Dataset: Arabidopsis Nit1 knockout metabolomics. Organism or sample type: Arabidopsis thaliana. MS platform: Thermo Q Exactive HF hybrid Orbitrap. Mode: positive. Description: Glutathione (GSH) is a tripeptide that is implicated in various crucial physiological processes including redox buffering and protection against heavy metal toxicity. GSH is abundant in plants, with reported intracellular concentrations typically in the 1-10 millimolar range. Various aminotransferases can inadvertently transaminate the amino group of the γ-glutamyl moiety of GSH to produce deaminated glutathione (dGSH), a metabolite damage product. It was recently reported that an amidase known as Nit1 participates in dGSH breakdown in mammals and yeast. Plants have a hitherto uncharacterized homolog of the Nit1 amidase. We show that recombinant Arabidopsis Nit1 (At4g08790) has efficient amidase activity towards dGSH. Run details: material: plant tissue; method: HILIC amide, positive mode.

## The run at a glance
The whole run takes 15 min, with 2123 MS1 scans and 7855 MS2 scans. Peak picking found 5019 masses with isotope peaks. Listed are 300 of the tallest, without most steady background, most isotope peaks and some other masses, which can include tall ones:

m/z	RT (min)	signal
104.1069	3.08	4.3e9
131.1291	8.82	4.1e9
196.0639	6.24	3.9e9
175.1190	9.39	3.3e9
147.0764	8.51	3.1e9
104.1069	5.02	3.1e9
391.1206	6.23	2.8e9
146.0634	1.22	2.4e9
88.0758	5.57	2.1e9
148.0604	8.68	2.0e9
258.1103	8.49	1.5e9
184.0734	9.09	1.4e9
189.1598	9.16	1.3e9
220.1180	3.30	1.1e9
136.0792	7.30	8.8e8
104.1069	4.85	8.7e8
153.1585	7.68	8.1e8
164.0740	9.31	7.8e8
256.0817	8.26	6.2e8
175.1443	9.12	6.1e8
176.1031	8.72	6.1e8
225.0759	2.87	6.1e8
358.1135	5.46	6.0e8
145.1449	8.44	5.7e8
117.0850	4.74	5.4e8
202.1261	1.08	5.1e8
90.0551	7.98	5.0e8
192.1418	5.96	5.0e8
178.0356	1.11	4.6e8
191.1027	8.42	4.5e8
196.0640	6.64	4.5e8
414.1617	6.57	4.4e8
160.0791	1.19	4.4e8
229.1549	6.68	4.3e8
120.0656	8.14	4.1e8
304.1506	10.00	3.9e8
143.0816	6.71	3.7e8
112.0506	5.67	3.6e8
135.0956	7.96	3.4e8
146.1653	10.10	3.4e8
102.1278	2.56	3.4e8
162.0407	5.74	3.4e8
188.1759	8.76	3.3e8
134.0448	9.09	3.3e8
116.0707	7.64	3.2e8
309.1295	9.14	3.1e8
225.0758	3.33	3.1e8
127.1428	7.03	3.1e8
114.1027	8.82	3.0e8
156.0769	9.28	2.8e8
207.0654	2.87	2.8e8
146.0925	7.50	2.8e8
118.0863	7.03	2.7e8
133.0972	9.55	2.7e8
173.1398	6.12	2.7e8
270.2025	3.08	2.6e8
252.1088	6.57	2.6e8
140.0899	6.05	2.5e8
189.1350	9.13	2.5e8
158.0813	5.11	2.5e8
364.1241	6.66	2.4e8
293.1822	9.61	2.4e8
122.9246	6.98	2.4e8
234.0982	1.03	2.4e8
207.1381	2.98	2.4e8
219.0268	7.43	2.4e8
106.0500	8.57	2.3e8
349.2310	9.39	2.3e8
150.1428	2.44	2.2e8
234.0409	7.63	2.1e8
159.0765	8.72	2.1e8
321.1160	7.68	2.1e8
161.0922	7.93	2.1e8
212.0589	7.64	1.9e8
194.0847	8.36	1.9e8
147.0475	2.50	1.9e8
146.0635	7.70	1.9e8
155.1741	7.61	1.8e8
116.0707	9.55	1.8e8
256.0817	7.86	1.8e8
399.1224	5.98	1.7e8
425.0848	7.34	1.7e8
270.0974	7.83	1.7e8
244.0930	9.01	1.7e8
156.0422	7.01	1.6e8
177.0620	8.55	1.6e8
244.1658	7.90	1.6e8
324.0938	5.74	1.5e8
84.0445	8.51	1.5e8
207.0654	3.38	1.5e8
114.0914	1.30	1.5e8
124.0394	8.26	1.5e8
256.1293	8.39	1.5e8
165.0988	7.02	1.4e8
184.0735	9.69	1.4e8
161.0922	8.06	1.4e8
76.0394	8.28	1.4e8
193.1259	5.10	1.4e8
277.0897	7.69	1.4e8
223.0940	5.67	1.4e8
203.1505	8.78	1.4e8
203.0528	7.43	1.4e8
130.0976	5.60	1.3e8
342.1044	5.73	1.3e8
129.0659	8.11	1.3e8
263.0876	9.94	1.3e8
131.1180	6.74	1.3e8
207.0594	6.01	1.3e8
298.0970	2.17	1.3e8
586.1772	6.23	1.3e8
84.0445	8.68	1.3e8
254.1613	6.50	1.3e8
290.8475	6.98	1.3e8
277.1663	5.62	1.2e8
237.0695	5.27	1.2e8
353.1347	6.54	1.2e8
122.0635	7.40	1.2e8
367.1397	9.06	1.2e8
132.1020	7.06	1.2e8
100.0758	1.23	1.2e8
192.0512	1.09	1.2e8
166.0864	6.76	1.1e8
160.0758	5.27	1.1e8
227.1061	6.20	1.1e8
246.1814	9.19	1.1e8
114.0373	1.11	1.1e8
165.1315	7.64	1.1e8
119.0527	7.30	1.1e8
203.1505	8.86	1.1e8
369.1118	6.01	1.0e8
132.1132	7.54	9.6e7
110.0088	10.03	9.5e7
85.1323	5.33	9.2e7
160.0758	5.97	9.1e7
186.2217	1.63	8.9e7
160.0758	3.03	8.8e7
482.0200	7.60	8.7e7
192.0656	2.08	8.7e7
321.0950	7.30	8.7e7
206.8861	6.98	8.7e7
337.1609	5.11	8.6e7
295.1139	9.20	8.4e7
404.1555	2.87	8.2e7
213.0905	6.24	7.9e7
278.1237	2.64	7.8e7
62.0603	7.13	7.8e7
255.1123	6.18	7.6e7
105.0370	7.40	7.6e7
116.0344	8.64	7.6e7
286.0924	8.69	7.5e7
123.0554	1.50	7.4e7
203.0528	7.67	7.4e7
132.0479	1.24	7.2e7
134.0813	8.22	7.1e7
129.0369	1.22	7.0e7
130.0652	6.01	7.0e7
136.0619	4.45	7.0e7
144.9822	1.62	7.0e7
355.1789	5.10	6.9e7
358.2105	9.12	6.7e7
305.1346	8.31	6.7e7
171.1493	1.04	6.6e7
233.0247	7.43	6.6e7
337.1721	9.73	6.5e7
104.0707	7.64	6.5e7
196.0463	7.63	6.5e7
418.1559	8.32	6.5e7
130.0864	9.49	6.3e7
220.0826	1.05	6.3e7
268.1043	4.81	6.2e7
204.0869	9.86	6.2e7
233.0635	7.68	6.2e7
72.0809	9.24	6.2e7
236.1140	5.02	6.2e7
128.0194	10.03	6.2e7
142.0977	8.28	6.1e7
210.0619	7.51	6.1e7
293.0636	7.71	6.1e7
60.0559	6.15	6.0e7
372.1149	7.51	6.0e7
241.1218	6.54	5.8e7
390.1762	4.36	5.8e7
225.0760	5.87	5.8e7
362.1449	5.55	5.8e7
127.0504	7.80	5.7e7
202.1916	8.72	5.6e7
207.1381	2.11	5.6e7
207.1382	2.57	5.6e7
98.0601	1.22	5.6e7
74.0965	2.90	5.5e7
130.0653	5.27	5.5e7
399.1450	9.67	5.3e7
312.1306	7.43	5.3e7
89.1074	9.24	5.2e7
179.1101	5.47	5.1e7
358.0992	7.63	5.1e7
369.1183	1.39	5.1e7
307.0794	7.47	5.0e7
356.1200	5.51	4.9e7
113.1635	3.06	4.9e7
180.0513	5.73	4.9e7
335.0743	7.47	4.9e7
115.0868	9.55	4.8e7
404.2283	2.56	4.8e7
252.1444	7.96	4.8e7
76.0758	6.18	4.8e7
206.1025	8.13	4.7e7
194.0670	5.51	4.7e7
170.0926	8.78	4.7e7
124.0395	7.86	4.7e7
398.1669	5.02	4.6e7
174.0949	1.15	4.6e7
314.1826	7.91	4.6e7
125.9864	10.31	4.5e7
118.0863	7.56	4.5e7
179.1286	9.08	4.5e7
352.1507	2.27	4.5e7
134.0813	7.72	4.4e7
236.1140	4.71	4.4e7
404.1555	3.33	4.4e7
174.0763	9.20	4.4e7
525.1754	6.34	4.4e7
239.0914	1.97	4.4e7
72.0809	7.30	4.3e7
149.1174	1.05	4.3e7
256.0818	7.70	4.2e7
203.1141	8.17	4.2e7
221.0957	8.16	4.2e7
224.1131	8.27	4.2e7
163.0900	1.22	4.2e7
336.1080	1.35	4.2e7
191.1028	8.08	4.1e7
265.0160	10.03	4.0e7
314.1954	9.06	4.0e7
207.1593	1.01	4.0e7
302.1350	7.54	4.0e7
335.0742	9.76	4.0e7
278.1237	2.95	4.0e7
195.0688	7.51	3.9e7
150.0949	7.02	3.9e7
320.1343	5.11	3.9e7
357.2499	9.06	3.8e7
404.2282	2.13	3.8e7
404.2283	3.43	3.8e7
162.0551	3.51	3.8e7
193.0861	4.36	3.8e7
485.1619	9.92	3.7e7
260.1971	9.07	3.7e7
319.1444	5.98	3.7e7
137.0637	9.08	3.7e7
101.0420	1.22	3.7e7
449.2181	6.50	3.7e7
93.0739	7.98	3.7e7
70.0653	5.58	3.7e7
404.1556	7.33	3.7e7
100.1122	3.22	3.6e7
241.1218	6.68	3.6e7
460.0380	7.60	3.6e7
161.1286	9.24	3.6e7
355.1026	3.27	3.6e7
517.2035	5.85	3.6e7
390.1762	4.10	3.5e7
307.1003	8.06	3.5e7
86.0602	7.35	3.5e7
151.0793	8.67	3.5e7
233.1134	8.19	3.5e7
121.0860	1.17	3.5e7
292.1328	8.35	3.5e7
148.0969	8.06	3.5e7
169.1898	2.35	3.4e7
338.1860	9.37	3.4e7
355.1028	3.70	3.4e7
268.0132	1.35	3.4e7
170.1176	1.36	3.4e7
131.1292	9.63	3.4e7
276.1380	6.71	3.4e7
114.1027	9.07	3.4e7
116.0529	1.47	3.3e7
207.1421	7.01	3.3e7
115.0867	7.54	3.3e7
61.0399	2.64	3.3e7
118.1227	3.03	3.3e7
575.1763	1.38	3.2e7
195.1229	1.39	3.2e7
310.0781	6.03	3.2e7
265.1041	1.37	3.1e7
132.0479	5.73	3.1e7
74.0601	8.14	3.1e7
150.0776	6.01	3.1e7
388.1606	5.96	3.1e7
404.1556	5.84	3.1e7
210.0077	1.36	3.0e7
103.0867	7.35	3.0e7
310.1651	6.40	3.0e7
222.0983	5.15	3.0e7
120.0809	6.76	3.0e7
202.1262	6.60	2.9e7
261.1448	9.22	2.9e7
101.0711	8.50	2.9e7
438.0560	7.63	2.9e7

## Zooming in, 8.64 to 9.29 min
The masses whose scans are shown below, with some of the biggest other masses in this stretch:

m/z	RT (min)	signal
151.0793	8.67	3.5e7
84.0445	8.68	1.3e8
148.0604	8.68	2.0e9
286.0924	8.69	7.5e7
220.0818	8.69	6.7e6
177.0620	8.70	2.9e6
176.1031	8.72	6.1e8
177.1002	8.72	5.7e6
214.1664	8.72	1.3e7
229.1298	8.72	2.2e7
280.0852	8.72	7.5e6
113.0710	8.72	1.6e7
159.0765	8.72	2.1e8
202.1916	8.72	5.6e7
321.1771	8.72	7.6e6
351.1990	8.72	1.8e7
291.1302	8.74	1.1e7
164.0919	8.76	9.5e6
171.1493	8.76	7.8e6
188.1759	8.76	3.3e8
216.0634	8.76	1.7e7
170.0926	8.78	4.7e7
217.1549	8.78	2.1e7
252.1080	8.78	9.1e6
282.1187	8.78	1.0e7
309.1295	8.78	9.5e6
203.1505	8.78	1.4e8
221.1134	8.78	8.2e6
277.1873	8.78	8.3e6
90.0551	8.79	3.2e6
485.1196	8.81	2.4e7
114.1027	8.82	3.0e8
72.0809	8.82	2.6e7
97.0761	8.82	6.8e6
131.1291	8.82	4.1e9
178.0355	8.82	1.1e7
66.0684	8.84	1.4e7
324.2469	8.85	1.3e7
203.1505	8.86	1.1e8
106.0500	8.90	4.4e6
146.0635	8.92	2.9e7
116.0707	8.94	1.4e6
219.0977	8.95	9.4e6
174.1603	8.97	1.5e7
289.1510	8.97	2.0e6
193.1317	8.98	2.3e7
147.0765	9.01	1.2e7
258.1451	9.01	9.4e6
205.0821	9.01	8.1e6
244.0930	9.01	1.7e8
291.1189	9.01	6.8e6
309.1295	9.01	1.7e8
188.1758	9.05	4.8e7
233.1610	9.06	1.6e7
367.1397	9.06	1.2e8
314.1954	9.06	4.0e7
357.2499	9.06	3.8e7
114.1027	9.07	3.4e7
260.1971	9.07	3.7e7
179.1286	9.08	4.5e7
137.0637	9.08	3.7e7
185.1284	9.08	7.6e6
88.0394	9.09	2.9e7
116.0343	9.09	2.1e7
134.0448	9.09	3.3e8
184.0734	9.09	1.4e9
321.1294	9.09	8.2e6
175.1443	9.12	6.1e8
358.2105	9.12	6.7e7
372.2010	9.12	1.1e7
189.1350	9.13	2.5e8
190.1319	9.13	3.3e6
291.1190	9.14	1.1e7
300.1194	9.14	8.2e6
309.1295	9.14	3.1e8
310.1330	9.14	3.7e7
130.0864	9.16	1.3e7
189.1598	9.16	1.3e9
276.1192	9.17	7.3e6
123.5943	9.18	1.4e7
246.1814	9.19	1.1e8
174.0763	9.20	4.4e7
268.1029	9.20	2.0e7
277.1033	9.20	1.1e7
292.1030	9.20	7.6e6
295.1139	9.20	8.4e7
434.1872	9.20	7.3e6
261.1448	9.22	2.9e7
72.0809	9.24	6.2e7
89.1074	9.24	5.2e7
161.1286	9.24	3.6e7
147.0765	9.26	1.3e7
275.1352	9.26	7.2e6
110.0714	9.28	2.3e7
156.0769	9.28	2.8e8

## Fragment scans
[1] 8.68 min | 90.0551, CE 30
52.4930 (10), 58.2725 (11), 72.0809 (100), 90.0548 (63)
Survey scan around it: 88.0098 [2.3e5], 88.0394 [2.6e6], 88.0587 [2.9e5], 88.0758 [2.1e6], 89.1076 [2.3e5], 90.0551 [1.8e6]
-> Ion formula C3H8NO2+; adduct and structure open. A better scan would help confirm this. Much of the strong signal is not assigned to this ion.

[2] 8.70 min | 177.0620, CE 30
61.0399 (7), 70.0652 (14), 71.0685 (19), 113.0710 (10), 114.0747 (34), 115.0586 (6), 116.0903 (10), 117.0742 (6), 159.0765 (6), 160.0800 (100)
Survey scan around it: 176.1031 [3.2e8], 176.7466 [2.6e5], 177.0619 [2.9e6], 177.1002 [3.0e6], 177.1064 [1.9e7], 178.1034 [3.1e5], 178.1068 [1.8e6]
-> Ion formula C4H9N4O4+; adduct and structure open. A better scan would help confirm this. Much of the strong signal is not assigned to this ion. The spectrum may be mixed.

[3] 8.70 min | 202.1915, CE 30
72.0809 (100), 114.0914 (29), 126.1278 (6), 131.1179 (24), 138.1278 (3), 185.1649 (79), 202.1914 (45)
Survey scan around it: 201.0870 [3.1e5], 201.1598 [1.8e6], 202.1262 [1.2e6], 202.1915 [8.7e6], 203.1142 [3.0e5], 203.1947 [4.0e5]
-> [M+H]+ of C10H23N3O, probably N-[4-(4-aminobutylamino)butyl]acetamide, CC(=O)NCCCCNCCCCN. Estimated probability 0.74. Class: Carboximidic acids and derivatives.
Peaks: 72.0809 = C4H10N+; 114.0914 = C6H12NO+ (loss of C4H12N2); 126.1278 = C8H16N+ (loss of C2H8N2O); 131.1179 = C6H15N2O+ (loss of C4H9N); 185.1649 = C10H21N2O+ (loss of NH3); 202.1914 = C10H24N3O+ precursor
Candidates for C10H23N3O [M+H]+, with the chance of each: N-[4-(4-aminobutylamino)butyl]acetamide, CC(=O)NCCCCNCCCCN, p=74%; something else, p=26%

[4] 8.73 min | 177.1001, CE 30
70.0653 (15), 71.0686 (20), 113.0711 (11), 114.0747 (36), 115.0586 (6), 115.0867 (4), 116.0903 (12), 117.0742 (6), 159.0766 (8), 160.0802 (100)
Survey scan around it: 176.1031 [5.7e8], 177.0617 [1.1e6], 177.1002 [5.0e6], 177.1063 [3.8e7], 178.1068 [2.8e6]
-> Ion formula C8H14N2NaO+; adduct and structure open. Another ion of the same compound would help confirm this. Much of the strong signal is not assigned to this ion. The spectrum may be mixed.

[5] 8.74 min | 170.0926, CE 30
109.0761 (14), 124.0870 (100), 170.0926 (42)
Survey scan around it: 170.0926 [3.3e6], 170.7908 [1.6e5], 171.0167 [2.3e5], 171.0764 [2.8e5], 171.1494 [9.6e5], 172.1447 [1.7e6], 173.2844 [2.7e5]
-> [M+H]+ of C7H11N3O2, probably 1-Methyl-L-histidine, Cn1cnc(CC(N)C(=O)O)c1. Estimated probability 0.79. Class: Carboxylic acids and derivatives.
Peaks: 109.0761 = C6H9N2+ (loss of CH3NO2); 124.0870 = C6H10N3+ (loss of CH2O2); 170.0926 = C7H12N3O2+ precursor
Candidates for C7H11N3O2 [M+H]+, with the chance of each: 1-Methyl-L-histidine, Cn1cnc(CC(N)C(=O)O)c1, p=79%; 3-methylhistidine, Cn1cncc1CC(N)C(=O)O, p=4%; something else, p=17%

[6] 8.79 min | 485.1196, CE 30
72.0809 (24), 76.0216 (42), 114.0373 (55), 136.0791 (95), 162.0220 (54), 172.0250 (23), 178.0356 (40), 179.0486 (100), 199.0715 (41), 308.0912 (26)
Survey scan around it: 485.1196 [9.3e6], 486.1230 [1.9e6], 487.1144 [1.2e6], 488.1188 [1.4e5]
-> [M+H]+ of C16H28N4O7S3; a weak lead is Sulforaphane-glutathione, C[S+]([O-])CCCCN=C(S)SCC(NC(=O)CCC(N)C(=O)O)C(=O)NCC(=O)O or something close to it. Estimated probability 0.68. Class: Carboxylic acids and derivatives.
Peaks: 72.0809 = C4H10N+; 76.0216 = C2H6NS+; 114.0373 = C5H8NS+; 136.0791 = C5H14NOS+; 162.0220 = C5H8NO3S+; 199.0715 = C8H11N2O4+; 308.0912 = C10H18N3O6S+

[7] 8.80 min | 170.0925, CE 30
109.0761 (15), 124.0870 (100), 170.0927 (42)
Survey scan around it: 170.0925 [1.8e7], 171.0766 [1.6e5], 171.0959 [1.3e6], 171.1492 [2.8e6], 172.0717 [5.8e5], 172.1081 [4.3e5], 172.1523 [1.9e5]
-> Ion C7H12N3O2+, likely [M+H]+ of C7H11N3O2; structure open. Estimated probability 1.00. Class: Carboxylic acids and derivatives.
Peaks: 109.0761 = C6H9N2+ (loss of CH3NO2); 124.0870 = C6H10N3+ (loss of CH2O2); 170.0927 = C7H12N3O2+ precursor
Candidates for C7H11N3O2 [M+H]+, with the chance of each: 1-Methyl-L-histidine, Cn1cnc(CC(N)C(=O)O)c1, p=36%; 2-amino-3-(2-methyl-1H-imidazol-5-yl)propanoic acid, Cc1ncc(CC(N)C(=O)O)[nH]1, p=3%; something else, p=61%

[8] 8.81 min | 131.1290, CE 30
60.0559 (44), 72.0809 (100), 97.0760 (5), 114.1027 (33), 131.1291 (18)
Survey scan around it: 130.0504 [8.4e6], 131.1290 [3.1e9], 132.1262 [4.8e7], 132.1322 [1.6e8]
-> Tentatively Agmatine, N=C(N)NCCCCN (C5H14N4, [M+H]+). Estimated probability 0.58. Class: Organonitrogen compounds.
Peaks: 72.0809 = C4H10N+ (loss of CH5N3); 114.1027 = C5H12N3+ (loss of NH3); 131.1291 = C5H15N4+ precursor
Candidates for C5H14N4 [M+H]+, with the chance of each: Agmatine, N=C(N)NCCCCN, p=58%; something else, p=42%

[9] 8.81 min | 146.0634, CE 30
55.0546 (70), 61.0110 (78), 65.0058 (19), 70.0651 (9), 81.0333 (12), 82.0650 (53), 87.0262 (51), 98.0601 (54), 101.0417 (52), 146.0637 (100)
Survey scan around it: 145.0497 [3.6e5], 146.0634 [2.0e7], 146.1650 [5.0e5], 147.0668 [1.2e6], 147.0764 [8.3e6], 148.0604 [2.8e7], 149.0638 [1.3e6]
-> Ion formula C6H12NOS+; adduct and structure open. Estimated probability 1.00. Class: Sulfoxides.
Peaks: 55.0546 = C4H7+ (loss of C2H5NOS); 61.0110 = C2H5S+ (loss of C4H7NO); 65.0058 = CH5OS+ (loss of C5H7N); 70.0651 = C4H8N+ (loss of C2H4OS); 81.0333 = C5H5O+; 82.0650 = C5H8N+ (loss of CH4OS); 87.0262 = C4H7S+ (loss of C2H5NO); 98.0601 = C5H8NO+ (loss of CH4S); 101.0417 = C5H9S+ (loss of CH3NO); 146.0637 = C6H12NOS+ precursor

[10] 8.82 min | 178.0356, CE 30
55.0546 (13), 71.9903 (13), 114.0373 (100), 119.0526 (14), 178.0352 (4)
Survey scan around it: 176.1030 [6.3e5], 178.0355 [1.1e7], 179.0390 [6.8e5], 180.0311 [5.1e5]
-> Appears at about the same time as scan 6, which has this ion among its fragments, so it may be a piece broken off in the ion source. From this scan alone: sulforaphane, C6H11NOS2, [M+H]+, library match (level 2). SMILES C(CCCS(C)=O)N=C=S A positional isomer or stereoisomer could give the same spectrum. (Sulfoxides).
Peaks: 55.0546 = C4H7+; 71.9903 = C2H2NS+; 114.0373 = C5H8NS+ (loss of CH4OS); 119.0526 = C5H11OS+ (loss of CHNS); 178.0352 = C6H12NOS2+ precursor

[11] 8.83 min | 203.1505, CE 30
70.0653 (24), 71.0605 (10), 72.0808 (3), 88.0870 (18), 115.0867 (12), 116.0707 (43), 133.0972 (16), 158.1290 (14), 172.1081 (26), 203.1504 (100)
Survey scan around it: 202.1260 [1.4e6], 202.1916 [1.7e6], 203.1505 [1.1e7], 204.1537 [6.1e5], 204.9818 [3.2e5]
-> Symmetric dimethylarginine, C8H18N4O2, [M+H]+, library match (level 2). SMILES CN=C(NC)NCCCC(N)C(=O)O The isomer N,N-dimethylarginine (CN(C)C(=N)NCCCC(N)C(=O)O) fits about as well. Class: Carboxylic acids and derivatives.
Peaks: 70.0653 = C4H8N+; 71.0605 = C3H7N2+; 72.0808 = C4H10N+; 88.0870 = C3H10N3+; 115.0867 = C5H11N2O+ (loss of C3H8N2O); 116.0707 = C5H10NO2+ (loss of C3H9N3); 133.0972 = C5H13N2O2+ (loss of C3H6N2); 158.1290 = C7H16N3O+ (loss of CH3NO); 172.1081 = C7H14N3O2+ (loss of CH5N); 203.1504 = C8H19N4O2+ precursor

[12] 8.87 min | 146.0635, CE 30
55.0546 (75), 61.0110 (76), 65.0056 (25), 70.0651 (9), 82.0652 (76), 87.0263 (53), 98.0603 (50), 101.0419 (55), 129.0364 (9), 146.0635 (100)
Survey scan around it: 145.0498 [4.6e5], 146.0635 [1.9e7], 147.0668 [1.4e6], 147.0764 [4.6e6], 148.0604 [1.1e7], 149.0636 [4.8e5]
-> Ion formula C6H12NOS+; adduct and structure open. Estimated probability 1.00. Class: Sulfoxides.
Peaks: 55.0546 = C4H7+ (loss of C2H5NOS); 61.0110 = C2H5S+ (loss of C4H7NO); 65.0056 = CH5OS+ (loss of C5H7N); 70.0651 = C4H8N+ (loss of C2H4OS); 82.0652 = C5H8N+ (loss of CH4OS); 87.0263 = C4H7S+ (loss of C2H5NO); 98.0603 = C5H8NO+ (loss of CH4S); 101.0419 = C5H9S+ (loss of CH3NO); 129.0364 = C6H9OS+ (loss of NH3); 146.0635 = C6H12NOS+ precursor

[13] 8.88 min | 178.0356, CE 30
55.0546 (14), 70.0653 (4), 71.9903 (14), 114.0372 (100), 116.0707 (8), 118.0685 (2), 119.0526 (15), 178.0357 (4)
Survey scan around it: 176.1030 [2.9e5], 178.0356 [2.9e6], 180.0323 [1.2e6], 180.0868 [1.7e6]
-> Appears at about the same time as scan 6, whose fragments include this mass, so it may be a piece formed before the scan. Without that clue: sulforaphane, C6H11NOS2, [M+H]+, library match (level 2). SMILES CS(=O)CCCCN=C=S. (Sulfoxides).
Peaks: 55.0546 = C4H7+; 71.9903 = C2H2NS+; 114.0372 = C5H8NS+ (loss of CH4OS); 118.0685 = C5H12NS+ (loss of COS); 119.0526 = C5H11OS+ (loss of CHNS); 178.0357 = C6H12NOS2+ precursor

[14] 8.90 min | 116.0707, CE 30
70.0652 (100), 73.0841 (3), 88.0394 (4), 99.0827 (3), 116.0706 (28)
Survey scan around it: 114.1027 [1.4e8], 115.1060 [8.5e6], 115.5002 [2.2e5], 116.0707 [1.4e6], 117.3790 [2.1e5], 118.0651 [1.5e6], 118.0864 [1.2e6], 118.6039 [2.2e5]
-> Ion formula C5H10NO2+; adduct and structure open. Estimated probability 1.00. Class: Carboxylic acids and derivatives. May be an in-source fragment.
Peaks: 70.0652 = C4H8N+ (loss of CH2O2); 116.0706 = C5H10NO2+ precursor

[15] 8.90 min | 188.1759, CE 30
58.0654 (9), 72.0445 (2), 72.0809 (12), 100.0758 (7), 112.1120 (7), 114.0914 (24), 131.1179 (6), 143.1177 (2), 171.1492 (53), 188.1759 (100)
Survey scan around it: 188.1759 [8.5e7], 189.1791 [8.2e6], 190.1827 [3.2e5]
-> [M+H]+ of N8-Acetylspermidine (C9H21N3O); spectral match. CC(O)=NCCCCNCCCN. Class: Organic acids and derivatives / Carboximidic acids and derivatives.
Peaks: 58.0654 = C3H8N+; 72.0445 = C3H6NO+; 72.0809 = C4H10N+; 100.0758 = C5H10NO+ (loss of C4H12N2); 112.1120 = C7H14N+ (loss of C2H8N2O); 114.0914 = C6H12NO+ (loss of C3H10N2); 131.1179 = C6H15N2O+ (loss of C3H7N); 143.1177 = C7H15N2O+ (loss of C2H7N); 171.1492 = C9H19N2O+ (loss of NH3); 188.1759 = C9H22N3O+ precursor

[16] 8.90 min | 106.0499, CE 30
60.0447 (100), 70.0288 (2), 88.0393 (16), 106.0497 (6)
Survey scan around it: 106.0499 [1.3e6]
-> Best structure, with high confidence: SERINE, NC(CO)C(=O)O (C3H7NO3, [M+H]+). Estimated probability 0.92. Class: Carboxylic acids and derivatives.
Peaks: 60.0447 = C2H6NO+ (loss of CH2O2); 88.0393 = C3H6NO2+ (loss of H2O); 106.0497 = C3H8NO3+ precursor
Candidates for C3H7NO3 [M+H]+, with the chance of each: SERINE, NC(CO)C(=O)O, p=92%; something else, p=8%

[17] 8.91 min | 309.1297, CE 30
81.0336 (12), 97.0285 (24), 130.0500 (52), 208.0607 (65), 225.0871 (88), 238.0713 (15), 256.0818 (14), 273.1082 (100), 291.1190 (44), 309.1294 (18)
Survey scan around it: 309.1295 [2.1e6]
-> Ion C11H21N2O8+, likely [M+H]+ of C11H20N2O8; structure open. Estimated probability 1.00. Class: Carboxylic acids and derivatives.
Peaks: 81.0336 = C5H5O+; 97.0285 = C5H5O2+; 130.0500 = C5H8NO3+; 208.0607 = C10H10NO4+; 225.0871 = C10H13N2O4+; 238.0713 = C11H12NO5+; 256.0818 = C11H14NO6+ (loss of 2 H2O + NH3); 273.1082 = C11H17N2O6+ (loss of 2 H2O); 291.1190 = C11H19N2O7+ (loss of H2O); 309.1294 = C11H21N2O8+ precursor
Candidates for C11H20N2O8 [M+H]+, with the chance of each: NC(=O)CCC(NCC(=O)C(O)C(O)C(O)CO)C(=O)O, p=45%; NC(=O)CCC(NC(C=O)C(O)C(O)C(O)CO)C(=O)O (in silico), p=3%; something else, p=52%

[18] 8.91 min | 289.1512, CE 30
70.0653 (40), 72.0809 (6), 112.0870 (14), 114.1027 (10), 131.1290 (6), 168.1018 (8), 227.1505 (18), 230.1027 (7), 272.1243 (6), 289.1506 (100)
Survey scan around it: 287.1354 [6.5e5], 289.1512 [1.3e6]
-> Ion C11H21N4O5+, likely [M+H]+ of C11H20N4O5; structure open. Estimated probability 0.87.
Peaks: 70.0653 = C4H8N+; 72.0809 = C4H10N+; 112.0870 = C5H10N3+; 114.1027 = C5H12N3+; 131.1290 = C5H15N4+; 168.1018 = C9H14NO2+; 227.1505 = C10H19N4O2+ (loss of CH2O3); 230.1027 = C10H16NO5+ (loss of CH5N3); 272.1243 = C11H18N3O5+ (loss of NH3); 289.1506 = C11H21N4O5+ precursor

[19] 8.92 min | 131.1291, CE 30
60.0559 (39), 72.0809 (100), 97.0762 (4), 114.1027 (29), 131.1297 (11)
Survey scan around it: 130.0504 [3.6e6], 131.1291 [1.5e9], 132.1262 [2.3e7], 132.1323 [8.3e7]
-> Ion formula C5H15N4+; adduct and structure open. Estimated probability 1.00. Class: Organonitrogen compounds. May be an in-source fragment.
Peaks: 72.0809 = C4H10N+ (loss of CH5N3); 114.1027 = C5H12N3+ (loss of NH3); 131.1297 = C5H15N4+ precursor

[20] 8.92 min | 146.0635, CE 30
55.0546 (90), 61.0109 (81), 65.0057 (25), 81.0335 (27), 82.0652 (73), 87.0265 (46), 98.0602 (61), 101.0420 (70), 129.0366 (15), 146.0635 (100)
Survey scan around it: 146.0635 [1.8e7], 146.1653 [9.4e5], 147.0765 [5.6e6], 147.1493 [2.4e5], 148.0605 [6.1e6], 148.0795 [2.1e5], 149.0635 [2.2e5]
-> Ion formula C6H12NOS+; adduct and structure open. Estimated probability 1.00. Class: Sulfoxides.
Peaks: 55.0546 = C4H7+ (loss of C2H5NOS); 61.0109 = C2H5S+ (loss of C4H7NO); 65.0057 = CH5OS+ (loss of C5H7N); 81.0335 = C5H5O+; 82.0652 = C5H8N+ (loss of CH4OS); 87.0265 = C4H7S+ (loss of C2H5NO); 98.0602 = C5H8NO+ (loss of CH4S); 101.0420 = C5H9S+ (loss of CH3NO); 129.0366 = C6H9OS+ (loss of NH3); 146.0635 = C6H12NOS+ precursor

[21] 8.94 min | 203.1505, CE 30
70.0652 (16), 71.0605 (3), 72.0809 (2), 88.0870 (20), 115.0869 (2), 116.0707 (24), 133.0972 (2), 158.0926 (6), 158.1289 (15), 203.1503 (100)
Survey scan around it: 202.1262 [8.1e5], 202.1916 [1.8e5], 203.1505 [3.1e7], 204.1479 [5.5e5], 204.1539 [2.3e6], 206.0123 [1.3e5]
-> Ion formula C8H19N4O2+; adduct and structure open. Estimated probability 1.00. Class: Carboxylic acids and derivatives.
Peaks: 70.0652 = C4H8N+; 71.0605 = C3H7N2+; 72.0809 = C4H10N+; 88.0870 = C3H10N3+; 115.0869 = C5H11N2O+ (loss of C3H8N2O); 116.0707 = C5H10NO2+ (loss of C3H9N3); 133.0972 = C5H13N2O2+ (loss of C3H6N2); 158.0926 = C6H12N3O2+ (loss of C2H7N); 158.1289 = C7H16N3O+ (loss of CH3NO); 203.1503 = C8H19N4O2+ precursor

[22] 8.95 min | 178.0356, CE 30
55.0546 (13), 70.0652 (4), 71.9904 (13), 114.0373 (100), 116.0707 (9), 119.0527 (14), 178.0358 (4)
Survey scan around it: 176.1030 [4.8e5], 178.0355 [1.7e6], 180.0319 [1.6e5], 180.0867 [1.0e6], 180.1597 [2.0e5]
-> Comes out with scan 6, whose fragments include this mass, so it may be a piece formed before the scan. Without that clue: Putatively sulforaphane (C6H11NOS2, [M+H]+): CS(=O)CCCCN=C=S. Compound class: Organosulfur compounds > Sulfoxides.
Peaks: 55.0546 = C4H7+; 71.9904 = C2H2NS+; 114.0373 = C5H8NS+ (loss of CH4OS); 119.0527 = C5H11OS+ (loss of CHNS); 178.0358 = C6H12NOS2+ precursor

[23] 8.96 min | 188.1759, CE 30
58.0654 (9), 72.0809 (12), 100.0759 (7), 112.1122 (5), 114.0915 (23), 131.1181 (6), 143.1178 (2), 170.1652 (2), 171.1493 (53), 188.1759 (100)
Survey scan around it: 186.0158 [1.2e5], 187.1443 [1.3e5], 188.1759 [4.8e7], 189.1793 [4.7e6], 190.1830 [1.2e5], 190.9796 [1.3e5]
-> [M+H]+ of N8-Acetylspermidine (C9H21N3O); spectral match. CC(O)=NCCCCNCCCN. (Carboximidic acids and derivatives).
Peaks: 58.0654 = C3H8N+; 72.0809 = C4H10N+; 100.0759 = C5H10NO+ (loss of C4H12N2); 112.1122 = C7H14N+ (loss of C2H8N2O); 114.0915 = C6H12NO+ (loss of C3H10N2); 131.1181 = C6H15N2O+ (loss of C3H7N); 143.1178 = C7H15N2O+ (loss of C2H7N); 170.1652 = C9H20N3+ (loss of H2O); 171.1493 = C9H19N2O+ (loss of NH3); 188.1759 = C9H22N3O+ precursor

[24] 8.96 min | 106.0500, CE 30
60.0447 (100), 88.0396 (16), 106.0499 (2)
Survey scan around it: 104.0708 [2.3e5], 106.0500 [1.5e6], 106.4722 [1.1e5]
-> Best structure, with high confidence: SERINE, NC(CO)C(=O)O (C3H7NO3, [M+H]+). Estimated probability 0.92. Class: Carboxylic acids and derivatives.
Peaks: 60.0447 = C2H6NO+ (loss of CH2O2); 88.0396 = C3H6NO2+ (loss of H2O); 106.0499 = C3H8NO3+ precursor
Candidates for C3H7NO3 [M+H]+, with the chance of each: SERINE, NC(CO)C(=O)O, p=92%; something else, p=8%

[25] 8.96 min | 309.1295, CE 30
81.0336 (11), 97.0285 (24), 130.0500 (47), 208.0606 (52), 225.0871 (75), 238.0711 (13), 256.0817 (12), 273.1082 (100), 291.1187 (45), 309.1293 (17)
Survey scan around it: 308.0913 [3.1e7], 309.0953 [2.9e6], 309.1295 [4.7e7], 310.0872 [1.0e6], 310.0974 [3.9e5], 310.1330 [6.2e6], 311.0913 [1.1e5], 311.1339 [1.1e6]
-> Ion C11H21N2O8+, likely [M+H]+ of C11H20N2O8; structure open. Estimated probability 1.00. Class: Carboxylic acids and derivatives.
Peaks: 81.0336 = C5H5O+; 97.0285 = C5H5O2+; 130.0500 = C5H8NO3+; 208.0606 = C10H10NO4+; 225.0871 = C10H13N2O4+; 238.0711 = C11H12NO5+; 256.0817 = C11H14NO6+ (loss of 2 H2O + NH3); 273.1082 = C11H17N2O6+ (loss of 2 H2O); 291.1187 = C11H19N2O7+ (loss of H2O); 309.1293 = C11H21N2O8+ precursor
Candidates for C11H20N2O8 [M+H]+, with the chance of each: NC(=O)CCC(NCC(=O)C(O)C(O)C(O)CO)C(=O)O, p=45%; NC(=O)CCC(NC(C=O)C(O)C(O)C(O)CO)C(=O)O (in silico), p=3%; something else, p=52%

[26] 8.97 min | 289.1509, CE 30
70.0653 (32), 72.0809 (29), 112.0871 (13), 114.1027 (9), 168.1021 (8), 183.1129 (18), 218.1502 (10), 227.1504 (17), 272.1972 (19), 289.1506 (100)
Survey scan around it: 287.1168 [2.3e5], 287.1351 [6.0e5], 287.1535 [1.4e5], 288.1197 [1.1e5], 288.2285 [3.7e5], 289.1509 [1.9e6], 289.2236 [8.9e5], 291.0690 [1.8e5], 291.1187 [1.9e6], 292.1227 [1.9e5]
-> Ion C11H21N4O5+, likely [M+H]+ of C11H20N4O5; structure open. Estimated probability 0.82.
Peaks: 70.0653 = C4H8N+; 72.0809 = C4H10N+; 112.0871 = C5H10N3+; 114.1027 = C5H12N3+; 168.1021 = C9H14NO2+; 183.1129 = C9H15N2O2+; 218.1502 = C9H20N3O3+ (loss of C2HNO2); 227.1504 = C10H19N4O2+ (loss of CH2O3); 289.1506 = C11H21N4O5+ precursor

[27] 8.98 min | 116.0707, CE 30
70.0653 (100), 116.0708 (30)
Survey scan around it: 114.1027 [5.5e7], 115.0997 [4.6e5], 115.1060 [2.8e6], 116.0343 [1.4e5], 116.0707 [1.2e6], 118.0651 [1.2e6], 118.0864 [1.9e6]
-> Ion formula C5H10NO2+; adduct and structure open. Estimated probability 1.00. Class: Carboxylic acids and derivatives. May be an in-source fragment.
Peaks: 70.0653 = C4H8N+ (loss of CH2O2); 116.0708 = C5H10NO2+ precursor

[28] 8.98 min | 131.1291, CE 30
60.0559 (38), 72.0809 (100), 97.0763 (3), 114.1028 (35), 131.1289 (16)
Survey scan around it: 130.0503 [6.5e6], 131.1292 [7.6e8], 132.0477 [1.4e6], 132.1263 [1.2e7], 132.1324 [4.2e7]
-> Ion formula C5H15N4+; adduct and structure open. Estimated probability 1.00. Class: Organonitrogen compounds. May be an in-source fragment.
Peaks: 72.0809 = C4H10N+ (loss of CH5N3); 114.1028 = C5H12N3+ (loss of NH3); 131.1289 = C5H15N4+ precursor

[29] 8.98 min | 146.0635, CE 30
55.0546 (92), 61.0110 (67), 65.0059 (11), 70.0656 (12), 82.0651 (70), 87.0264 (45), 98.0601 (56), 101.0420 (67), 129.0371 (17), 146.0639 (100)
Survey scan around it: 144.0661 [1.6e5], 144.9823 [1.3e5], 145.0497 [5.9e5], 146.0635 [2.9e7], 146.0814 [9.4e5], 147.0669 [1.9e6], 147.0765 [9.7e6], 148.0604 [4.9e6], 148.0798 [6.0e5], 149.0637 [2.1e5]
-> Ion formula C6H12NOS+; adduct and structure open. Estimated probability 1.00. Class: Sulfoxides.
Peaks: 55.0546 = C4H7+ (loss of C2H5NOS); 61.0110 = C2H5S+ (loss of C4H7NO); 65.0059 = CH5OS+ (loss of C5H7N); 70.0656 = C4H8N+ (loss of C2H4OS); 82.0651 = C5H8N+ (loss of CH4OS); 87.0264 = C4H7S+ (loss of C2H5NO); 98.0601 = C5H8NO+ (loss of CH4S); 101.0420 = C5H9S+ (loss of CH3NO); 129.0371 = C6H9OS+ (loss of NH3); 146.0639 = C6H12NOS+ precursor

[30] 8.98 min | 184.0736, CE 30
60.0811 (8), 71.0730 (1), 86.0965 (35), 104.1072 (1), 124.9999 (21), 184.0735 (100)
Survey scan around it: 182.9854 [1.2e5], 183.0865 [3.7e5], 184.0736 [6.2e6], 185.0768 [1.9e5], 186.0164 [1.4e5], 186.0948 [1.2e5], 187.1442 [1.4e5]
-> Ion formula C5H15NO4P+; adduct and structure open. Estimated probability 1.00.
Peaks: 60.0811 = C3H10N+; 86.0965 = C5H12N+ (loss of H3PO4); 124.9999 = C2H6O4P+ (loss of C3H9N); 184.0735 = C5H15NO4P+ precursor

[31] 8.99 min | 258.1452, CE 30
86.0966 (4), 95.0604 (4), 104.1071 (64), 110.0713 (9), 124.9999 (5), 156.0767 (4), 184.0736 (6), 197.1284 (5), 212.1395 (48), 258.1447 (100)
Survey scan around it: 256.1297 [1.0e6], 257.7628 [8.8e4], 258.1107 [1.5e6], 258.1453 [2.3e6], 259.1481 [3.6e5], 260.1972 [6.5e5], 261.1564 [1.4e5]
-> Ion formula probably C11H20N3O4+. Estimated probability 0.79.
Peaks: 86.0966 = C5H12N+; 95.0604 = C5H7N2+; 104.1071 = C5H14NO+; 110.0713 = C5H8N3+; 156.0767 = C6H10N3O2+; 197.1284 = C10H17N2O2+ (loss of CH3NO2); 212.1395 = C10H18N3O2+ (loss of CH2O2); 258.1447 = C11H20N3O4+ precursor

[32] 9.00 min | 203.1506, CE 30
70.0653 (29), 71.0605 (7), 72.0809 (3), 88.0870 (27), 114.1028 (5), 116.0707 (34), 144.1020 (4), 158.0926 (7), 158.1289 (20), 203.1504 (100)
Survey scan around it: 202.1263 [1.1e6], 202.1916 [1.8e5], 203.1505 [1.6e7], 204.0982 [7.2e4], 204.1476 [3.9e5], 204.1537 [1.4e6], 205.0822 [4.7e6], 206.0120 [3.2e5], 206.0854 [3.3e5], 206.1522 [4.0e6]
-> Ion formula C8H19N4O2+; adduct and structure open. Estimated probability 1.00. Class: Carboxylic acids and derivatives. May be an in-source fragment.
Peaks: 70.0653 = C4H8N+; 71.0605 = C3H7N2+; 72.0809 = C4H10N+; 88.0870 = C3H10N3+; 114.1028 = C5H12N3+ (loss of C3H7NO2); 116.0707 = C5H10NO2+ (loss of C3H9N3); 144.1020 = C7H14NO2+ (loss of CH5N3); 158.0926 = C6H12N3O2+ (loss of C2H7N); 158.1289 = C7H16N3O+ (loss of CH3NO); 203.1504 = C8H19N4O2+ precursor

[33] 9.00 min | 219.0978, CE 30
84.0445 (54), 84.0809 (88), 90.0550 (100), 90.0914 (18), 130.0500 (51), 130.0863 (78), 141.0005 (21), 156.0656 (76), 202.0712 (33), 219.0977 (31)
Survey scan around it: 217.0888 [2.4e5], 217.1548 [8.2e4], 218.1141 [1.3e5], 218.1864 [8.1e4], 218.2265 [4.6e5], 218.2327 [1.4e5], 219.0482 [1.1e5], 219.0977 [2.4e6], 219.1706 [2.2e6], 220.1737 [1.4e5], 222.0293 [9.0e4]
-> Ion C8H15N2O5+, likely [M+H]+ of C8H14N2O5; structure open. Estimated probability 0.99. Class: Carboxylic acids and derivatives.
Peaks: 84.0445 = C4H6NO+; 84.0809 = C5H10N+; 90.0550 = C3H8NO2+; 90.0914 = C4H12NO+; 130.0500 = C5H8NO3+ (loss of C3H7NO2); 130.0863 = C6H12NO2+ (loss of C2H3NO3); 156.0656 = C7H10NO3+ (loss of CH5NO2); 202.0712 = C8H12NO5+ (loss of NH3); 219.0977 = C8H15N2O5+ precursor
Candidates for C8H14N2O5 [M+H]+, with the chance of each: CC(NC(=O)CCC(N)C(=O)O)C(=O)O, p=14%; something else, p=86%

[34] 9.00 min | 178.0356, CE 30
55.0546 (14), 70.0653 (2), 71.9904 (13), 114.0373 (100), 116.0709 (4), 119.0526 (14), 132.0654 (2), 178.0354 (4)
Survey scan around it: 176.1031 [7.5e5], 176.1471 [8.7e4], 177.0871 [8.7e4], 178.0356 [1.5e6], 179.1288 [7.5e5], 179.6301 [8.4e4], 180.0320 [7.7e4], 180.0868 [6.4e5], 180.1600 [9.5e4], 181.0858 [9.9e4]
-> This mass peaks at the same time as that of scan 6, whose fragments include this mass, so it may be a piece broken off in the ion source. Going by this scan only: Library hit: sulforaphane; C6H11NOS2; [M+H]+; CS(=O)CCCCN=C=S. Regioisomers cannot be ruled out by MS2. Belongs to Organosulfur compounds / Sulfoxides.
Peaks: 55.0546 = C4H7+; 71.9904 = C2H2NS+; 114.0373 = C5H8NS+ (loss of CH4OS); 119.0526 = C5H11OS+ (loss of CHNS); 178.0354 = C6H12NOS2+ precursor

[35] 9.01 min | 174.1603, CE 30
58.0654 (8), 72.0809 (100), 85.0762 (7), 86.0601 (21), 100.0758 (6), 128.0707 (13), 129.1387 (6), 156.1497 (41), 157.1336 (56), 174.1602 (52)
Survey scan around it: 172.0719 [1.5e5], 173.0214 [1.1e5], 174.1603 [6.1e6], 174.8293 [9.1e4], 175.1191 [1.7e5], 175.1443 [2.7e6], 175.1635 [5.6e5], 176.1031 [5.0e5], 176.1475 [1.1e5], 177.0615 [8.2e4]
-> Level 3: related to the [M+H]+ ion of 3-hydroxypropionyl spermidine, NCCCNCCCCNC(=O)CCO, with -C2H4O (-44.0262 Da). Likely C8H19N3O, observed as [M+H]+. Treat the relationship as a lead only.
Peaks: 58.0654 = C3H8N+; 72.0809 = C4H10N+; 86.0601 = C4H8NO+ (loss of C4H12N2); 100.0758 = C5H10NO+ (loss of C3H10N2); 129.1387 = C7H17N2+ (loss of CH3NO); 156.1497 = C8H18N3+ (loss of H2O); 157.1336 = C8H17N2O+ (loss of NH3); 174.1602 = C8H20N3O+ precursor

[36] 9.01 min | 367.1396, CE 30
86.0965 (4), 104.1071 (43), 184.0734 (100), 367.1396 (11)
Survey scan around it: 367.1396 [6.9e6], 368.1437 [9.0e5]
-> Ion formula C10H29N2O8P2+; adduct and structure open. Another ion of the same compound would help confirm this. Estimated probability 0.98.
Peaks: 86.0965 = C5H12N+; 104.1071 = C5H14NO+; 184.0734 = C5H15NO4P+; 367.1396 = C10H29N2O8P2+ precursor

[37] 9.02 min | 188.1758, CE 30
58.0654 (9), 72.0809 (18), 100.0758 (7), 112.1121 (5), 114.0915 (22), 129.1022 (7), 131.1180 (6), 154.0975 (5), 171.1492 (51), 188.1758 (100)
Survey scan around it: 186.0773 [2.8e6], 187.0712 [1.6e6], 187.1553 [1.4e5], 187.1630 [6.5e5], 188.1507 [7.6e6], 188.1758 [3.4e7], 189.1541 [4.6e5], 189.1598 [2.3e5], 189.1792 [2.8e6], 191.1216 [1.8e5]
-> Putatively N8-Acetylspermidine (C9H21N3O, [M+H]+): CC(O)=NCCCCNCCCN. Compound class: Organic acids and derivatives > Carboximidic acids and derivatives.
Peaks: 58.0654 = C3H8N+; 72.0809 = C4H10N+; 100.0758 = C5H10NO+ (loss of C4H12N2); 112.1121 = C7H14N+ (loss of C2H8N2O); 114.0915 = C6H12NO+ (loss of C3H10N2); 131.1180 = C6H15N2O+ (loss of C3H7N); 171.1492 = C9H19N2O+ (loss of NH3); 188.1758 = C9H22N3O+ precursor

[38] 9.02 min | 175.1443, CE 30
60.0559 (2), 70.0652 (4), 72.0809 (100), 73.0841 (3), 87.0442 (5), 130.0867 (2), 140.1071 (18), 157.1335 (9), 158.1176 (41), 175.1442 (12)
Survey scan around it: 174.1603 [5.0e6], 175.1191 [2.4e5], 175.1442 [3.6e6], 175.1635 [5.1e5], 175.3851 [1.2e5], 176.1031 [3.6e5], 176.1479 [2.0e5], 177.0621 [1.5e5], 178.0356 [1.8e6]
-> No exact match. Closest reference: a known compound, NCCCCNC(=O)CCC(=O)O ([M+H]+ 189.1234), shifted by -13.9793 (+H2 -O). Formula C8H18N2O2, [M+H]+. Treat the relationship as a lead only.
Peaks: 70.0652 = C4H8N+; 72.0809 = C4H10N+; 87.0442 = C4H7O2+ (loss of C4H12N2); 140.1071 = C8H14NO+ (loss of H2O + NH3); 158.1176 = C8H16NO2+ (loss of NH3); 175.1442 = C8H19N2O2+ precursor

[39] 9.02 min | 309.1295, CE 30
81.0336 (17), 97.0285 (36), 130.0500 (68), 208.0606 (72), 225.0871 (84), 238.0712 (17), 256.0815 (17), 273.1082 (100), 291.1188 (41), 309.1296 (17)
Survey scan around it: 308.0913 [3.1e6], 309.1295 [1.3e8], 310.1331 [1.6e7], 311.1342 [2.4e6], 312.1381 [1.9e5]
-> Ion C11H21N2O8+, likely [M+H]+ of C11H20N2O8; structure open. Estimated probability 1.00. Class: Carboxylic acids and derivatives.
Peaks: 81.0336 = C5H5O+; 97.0285 = C5H5O2+; 130.0500 = C5H8NO3+; 208.0606 = C10H10NO4+; 225.0871 = C10H13N2O4+; 238.0712 = C11H12NO5+; 256.0815 = C11H14NO6+ (loss of 2 H2O + NH3); 273.1082 = C11H17N2O6+ (loss of 2 H2O); 291.1188 = C11H19N2O7+ (loss of H2O); 309.1296 = C11H21N2O8+ precursor
Candidates for C11H20N2O8 [M+H]+, with the chance of each: NC(=O)CCC(NCC(=O)C(O)C(O)C(O)CO)C(=O)O, p=45%; NC(=O)CCC(NC(C=O)C(O)C(O)C(O)CO)C(=O)O (in silico), p=3%; something else, p=52%

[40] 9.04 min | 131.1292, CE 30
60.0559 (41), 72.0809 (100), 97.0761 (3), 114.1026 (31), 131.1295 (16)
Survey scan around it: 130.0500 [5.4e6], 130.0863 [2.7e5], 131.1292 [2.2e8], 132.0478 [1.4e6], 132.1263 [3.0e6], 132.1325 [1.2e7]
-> Ion formula C5H15N4+; adduct and structure open. Estimated probability 1.00. Class: Organonitrogen compounds.
Peaks: 72.0809 = C4H10N+ (loss of CH5N3); 114.1026 = C5H12N3+ (loss of NH3); 131.1295 = C5H15N4+ precursor

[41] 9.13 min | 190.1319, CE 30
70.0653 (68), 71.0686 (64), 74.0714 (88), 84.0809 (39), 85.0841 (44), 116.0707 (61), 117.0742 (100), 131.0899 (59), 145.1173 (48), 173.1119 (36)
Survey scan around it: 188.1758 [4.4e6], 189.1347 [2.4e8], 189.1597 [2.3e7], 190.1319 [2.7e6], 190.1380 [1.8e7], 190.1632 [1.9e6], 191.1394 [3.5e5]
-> Low-mass fragments fit 116.0707 C5H10NO2+, 84.0809 C5H10N+, 74.0714 C2H8N3+, 70.0653 C4H8N+. Possible markers: 84.0809 (lysine or pipecolate immonium), 70.0653 (proline immonium). The spectrum may be mixed.

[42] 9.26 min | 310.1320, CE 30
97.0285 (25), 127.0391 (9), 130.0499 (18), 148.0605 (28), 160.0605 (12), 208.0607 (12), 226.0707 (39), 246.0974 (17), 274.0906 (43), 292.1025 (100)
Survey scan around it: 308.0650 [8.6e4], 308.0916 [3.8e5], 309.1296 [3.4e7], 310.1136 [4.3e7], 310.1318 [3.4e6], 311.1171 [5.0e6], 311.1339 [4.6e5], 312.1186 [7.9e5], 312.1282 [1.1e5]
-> [M+H]+ of C11H20N2O8; a weak lead is NC(=O)CCC(NCC(=O)C(O)C(O)C(O)CO)C(=O)O or something close to it. Estimated probability 0.51. Class: Carboxylic acids and derivatives. The selected precursor is its M+1 isotope peak. The spectrum may be mixed.

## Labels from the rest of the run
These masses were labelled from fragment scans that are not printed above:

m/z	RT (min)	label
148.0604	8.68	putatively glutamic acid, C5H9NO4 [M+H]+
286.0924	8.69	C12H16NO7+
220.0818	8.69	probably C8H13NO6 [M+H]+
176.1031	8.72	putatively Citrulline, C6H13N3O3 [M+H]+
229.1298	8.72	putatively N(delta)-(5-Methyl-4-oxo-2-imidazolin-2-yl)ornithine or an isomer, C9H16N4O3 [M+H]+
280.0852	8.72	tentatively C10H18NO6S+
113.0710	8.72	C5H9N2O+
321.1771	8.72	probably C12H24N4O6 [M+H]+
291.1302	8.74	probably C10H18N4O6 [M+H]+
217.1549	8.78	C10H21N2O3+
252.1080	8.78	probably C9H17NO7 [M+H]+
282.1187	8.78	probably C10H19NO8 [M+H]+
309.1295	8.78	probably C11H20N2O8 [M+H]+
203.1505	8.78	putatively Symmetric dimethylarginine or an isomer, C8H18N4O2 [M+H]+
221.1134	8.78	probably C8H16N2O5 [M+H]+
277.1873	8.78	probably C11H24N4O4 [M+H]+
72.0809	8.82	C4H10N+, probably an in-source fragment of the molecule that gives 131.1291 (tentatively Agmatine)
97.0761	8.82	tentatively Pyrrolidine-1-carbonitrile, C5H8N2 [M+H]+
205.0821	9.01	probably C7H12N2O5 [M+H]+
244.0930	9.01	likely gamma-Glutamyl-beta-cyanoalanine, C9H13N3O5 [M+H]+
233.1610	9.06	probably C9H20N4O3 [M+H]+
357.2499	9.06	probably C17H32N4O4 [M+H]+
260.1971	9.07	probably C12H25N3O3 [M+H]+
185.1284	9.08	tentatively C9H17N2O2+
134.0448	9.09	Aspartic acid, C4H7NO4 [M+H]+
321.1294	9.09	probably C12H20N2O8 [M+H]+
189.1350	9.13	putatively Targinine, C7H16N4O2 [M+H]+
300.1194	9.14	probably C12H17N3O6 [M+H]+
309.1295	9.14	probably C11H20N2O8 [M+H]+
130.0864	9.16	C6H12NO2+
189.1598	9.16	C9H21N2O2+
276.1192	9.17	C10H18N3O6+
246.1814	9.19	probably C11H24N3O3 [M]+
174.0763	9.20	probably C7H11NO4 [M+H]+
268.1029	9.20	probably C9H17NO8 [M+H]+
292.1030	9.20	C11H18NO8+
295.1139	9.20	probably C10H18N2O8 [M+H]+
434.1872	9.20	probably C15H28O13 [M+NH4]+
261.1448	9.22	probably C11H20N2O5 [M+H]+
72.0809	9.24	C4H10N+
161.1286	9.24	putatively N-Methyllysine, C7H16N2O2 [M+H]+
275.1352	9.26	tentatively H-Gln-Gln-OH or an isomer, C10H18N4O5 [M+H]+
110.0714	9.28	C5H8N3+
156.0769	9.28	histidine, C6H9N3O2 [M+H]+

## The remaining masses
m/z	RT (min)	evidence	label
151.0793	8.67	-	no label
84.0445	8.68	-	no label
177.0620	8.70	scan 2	probably C4H9N4O4+ (the spectrum may be mixed)
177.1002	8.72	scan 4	probably C8H14N2NaO+ (the spectrum may be mixed)
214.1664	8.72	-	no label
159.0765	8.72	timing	probably [M+H-NH3]+ of the molecule that gives 176.1031 (putatively Citrulline)
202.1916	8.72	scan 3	likely N-[4-(4-aminobutylamino)butyl]acetamide, C10H23N3O [M+H]+
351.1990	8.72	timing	probably [2M+H]+ of the molecule that gives 176.1031 (putatively Citrulline)
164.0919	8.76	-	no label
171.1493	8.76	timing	probably [M+H-NH3]+ of the molecule that gives 188.1759 (putatively N8-Acetylspermidine)
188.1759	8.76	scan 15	putatively N8-Acetylspermidine, C9H21N3O [M+H]+
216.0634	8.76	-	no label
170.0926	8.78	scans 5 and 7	likely 1-Methyl-L-histidine, C7H11N3O2 [M+H]+
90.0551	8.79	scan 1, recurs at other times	probably C3H8NO2+ (the spectrum may be mixed) (perhaps background, or a peak's tail)
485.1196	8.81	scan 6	tentatively Sulforaphane-glutathione or an isomer, C16H28N4O7S3 [M+H]+
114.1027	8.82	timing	probably [M+H-NH3]+ of the molecule that gives 131.1291 (tentatively Agmatine)
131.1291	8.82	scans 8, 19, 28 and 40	tentatively Agmatine, C5H14N4 [M+H]+
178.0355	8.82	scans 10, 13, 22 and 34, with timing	putatively sulforaphane, C6H11NOS2 [M+H]+, though it may just be an in-source fragment of the molecule that gives 485.1196 (tentatively Sulforaphane-glutathione or an isomer)
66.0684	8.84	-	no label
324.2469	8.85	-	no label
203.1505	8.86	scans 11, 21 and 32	putatively Symmetric dimethylarginine or an isomer, C8H18N4O2 [M+H]+
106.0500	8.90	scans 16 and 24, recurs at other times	SERINE, C3H7NO3 [M+H]+ (perhaps background, or a peak's tail)
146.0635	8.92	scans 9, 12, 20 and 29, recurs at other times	C6H12NOS+ (perhaps background, or a peak's tail)
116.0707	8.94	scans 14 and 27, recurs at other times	C5H10NO2+ (perhaps background, or a peak's tail)
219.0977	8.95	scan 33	probably C8H14N2O5 [M+H]+
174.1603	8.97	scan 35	probably C8H19N3O [M+H]+
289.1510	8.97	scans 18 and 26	probably C11H20N4O5 [M+H]+
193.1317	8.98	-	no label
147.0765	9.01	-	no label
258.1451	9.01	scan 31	tentatively C11H20N3O4+
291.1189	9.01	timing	probably [M+H-H2O]+ of the molecule that gives 309.1295 (C11H20N2O8)
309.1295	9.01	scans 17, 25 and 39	probably C11H20N2O8 [M+H]+
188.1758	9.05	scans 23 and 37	putatively N8-Acetylspermidine, C9H21N3O [M+H]+
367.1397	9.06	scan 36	probably C10H29N2O8P2+
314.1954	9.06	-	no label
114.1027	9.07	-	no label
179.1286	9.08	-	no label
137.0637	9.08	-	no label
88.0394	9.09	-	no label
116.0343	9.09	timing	probably [M+H-H2O]+ of the molecule that gives 134.0448 (Aspartic acid)
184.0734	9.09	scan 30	C5H15NO4P+
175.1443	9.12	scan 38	probably C8H18N2O2 [M+H]+
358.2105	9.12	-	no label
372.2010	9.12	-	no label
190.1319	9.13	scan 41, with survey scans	probably an isotope peak of 189.1350
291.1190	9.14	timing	probably [M+H-H2O]+ of the molecule that gives 309.1295 (C11H20N2O8)
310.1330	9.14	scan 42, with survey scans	probably an isotope peak of 309.1295
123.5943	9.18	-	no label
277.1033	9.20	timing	probably [M+H-H2O]+ of the molecule that gives 295.1139 (C10H18N2O8)
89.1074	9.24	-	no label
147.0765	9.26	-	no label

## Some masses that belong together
- At 8.72 min, 3 masses probably come from one molecule, putatively Citrulline (C6H13N3O3): 176.1031 [M+H]+, 351.1990 [2M+H]+ and 159.0765 [M+H-NH3]+.
- At 8.76 min, 2 masses probably come from one molecule, putatively N8-Acetylspermidine (C9H21N3O): 188.1759 [M+H]+ and 171.1493 [M+H-NH3]+.
- At 8.82 min, 3 masses probably come from one molecule, tentatively Agmatine (C5H14N4): 131.1291 [M+H]+, 114.1027 [M+H-NH3]+ and 72.0809 fragment.
- At 9.01 min, 2 masses probably come from one molecule, C11H20N2O8: 309.1295 [M+H]+ and 291.1189 [M+H-H2O]+.
- At 9.09 min, 2 masses probably come from one molecule, Aspartic acid (C4H7NO4): 134.0448 [M+H]+ and 116.0343 [M+H-H2O]+.
- At 9.14 min, 2 masses probably come from one molecule, C11H20N2O8: 309.1295 [M+H]+ and 291.1190 [M+H-H2O]+.
- At 9.20 min, 2 masses probably come from one molecule, C10H18N2O8: 295.1139 [M+H]+ and 277.1033 [M+H-H2O]+.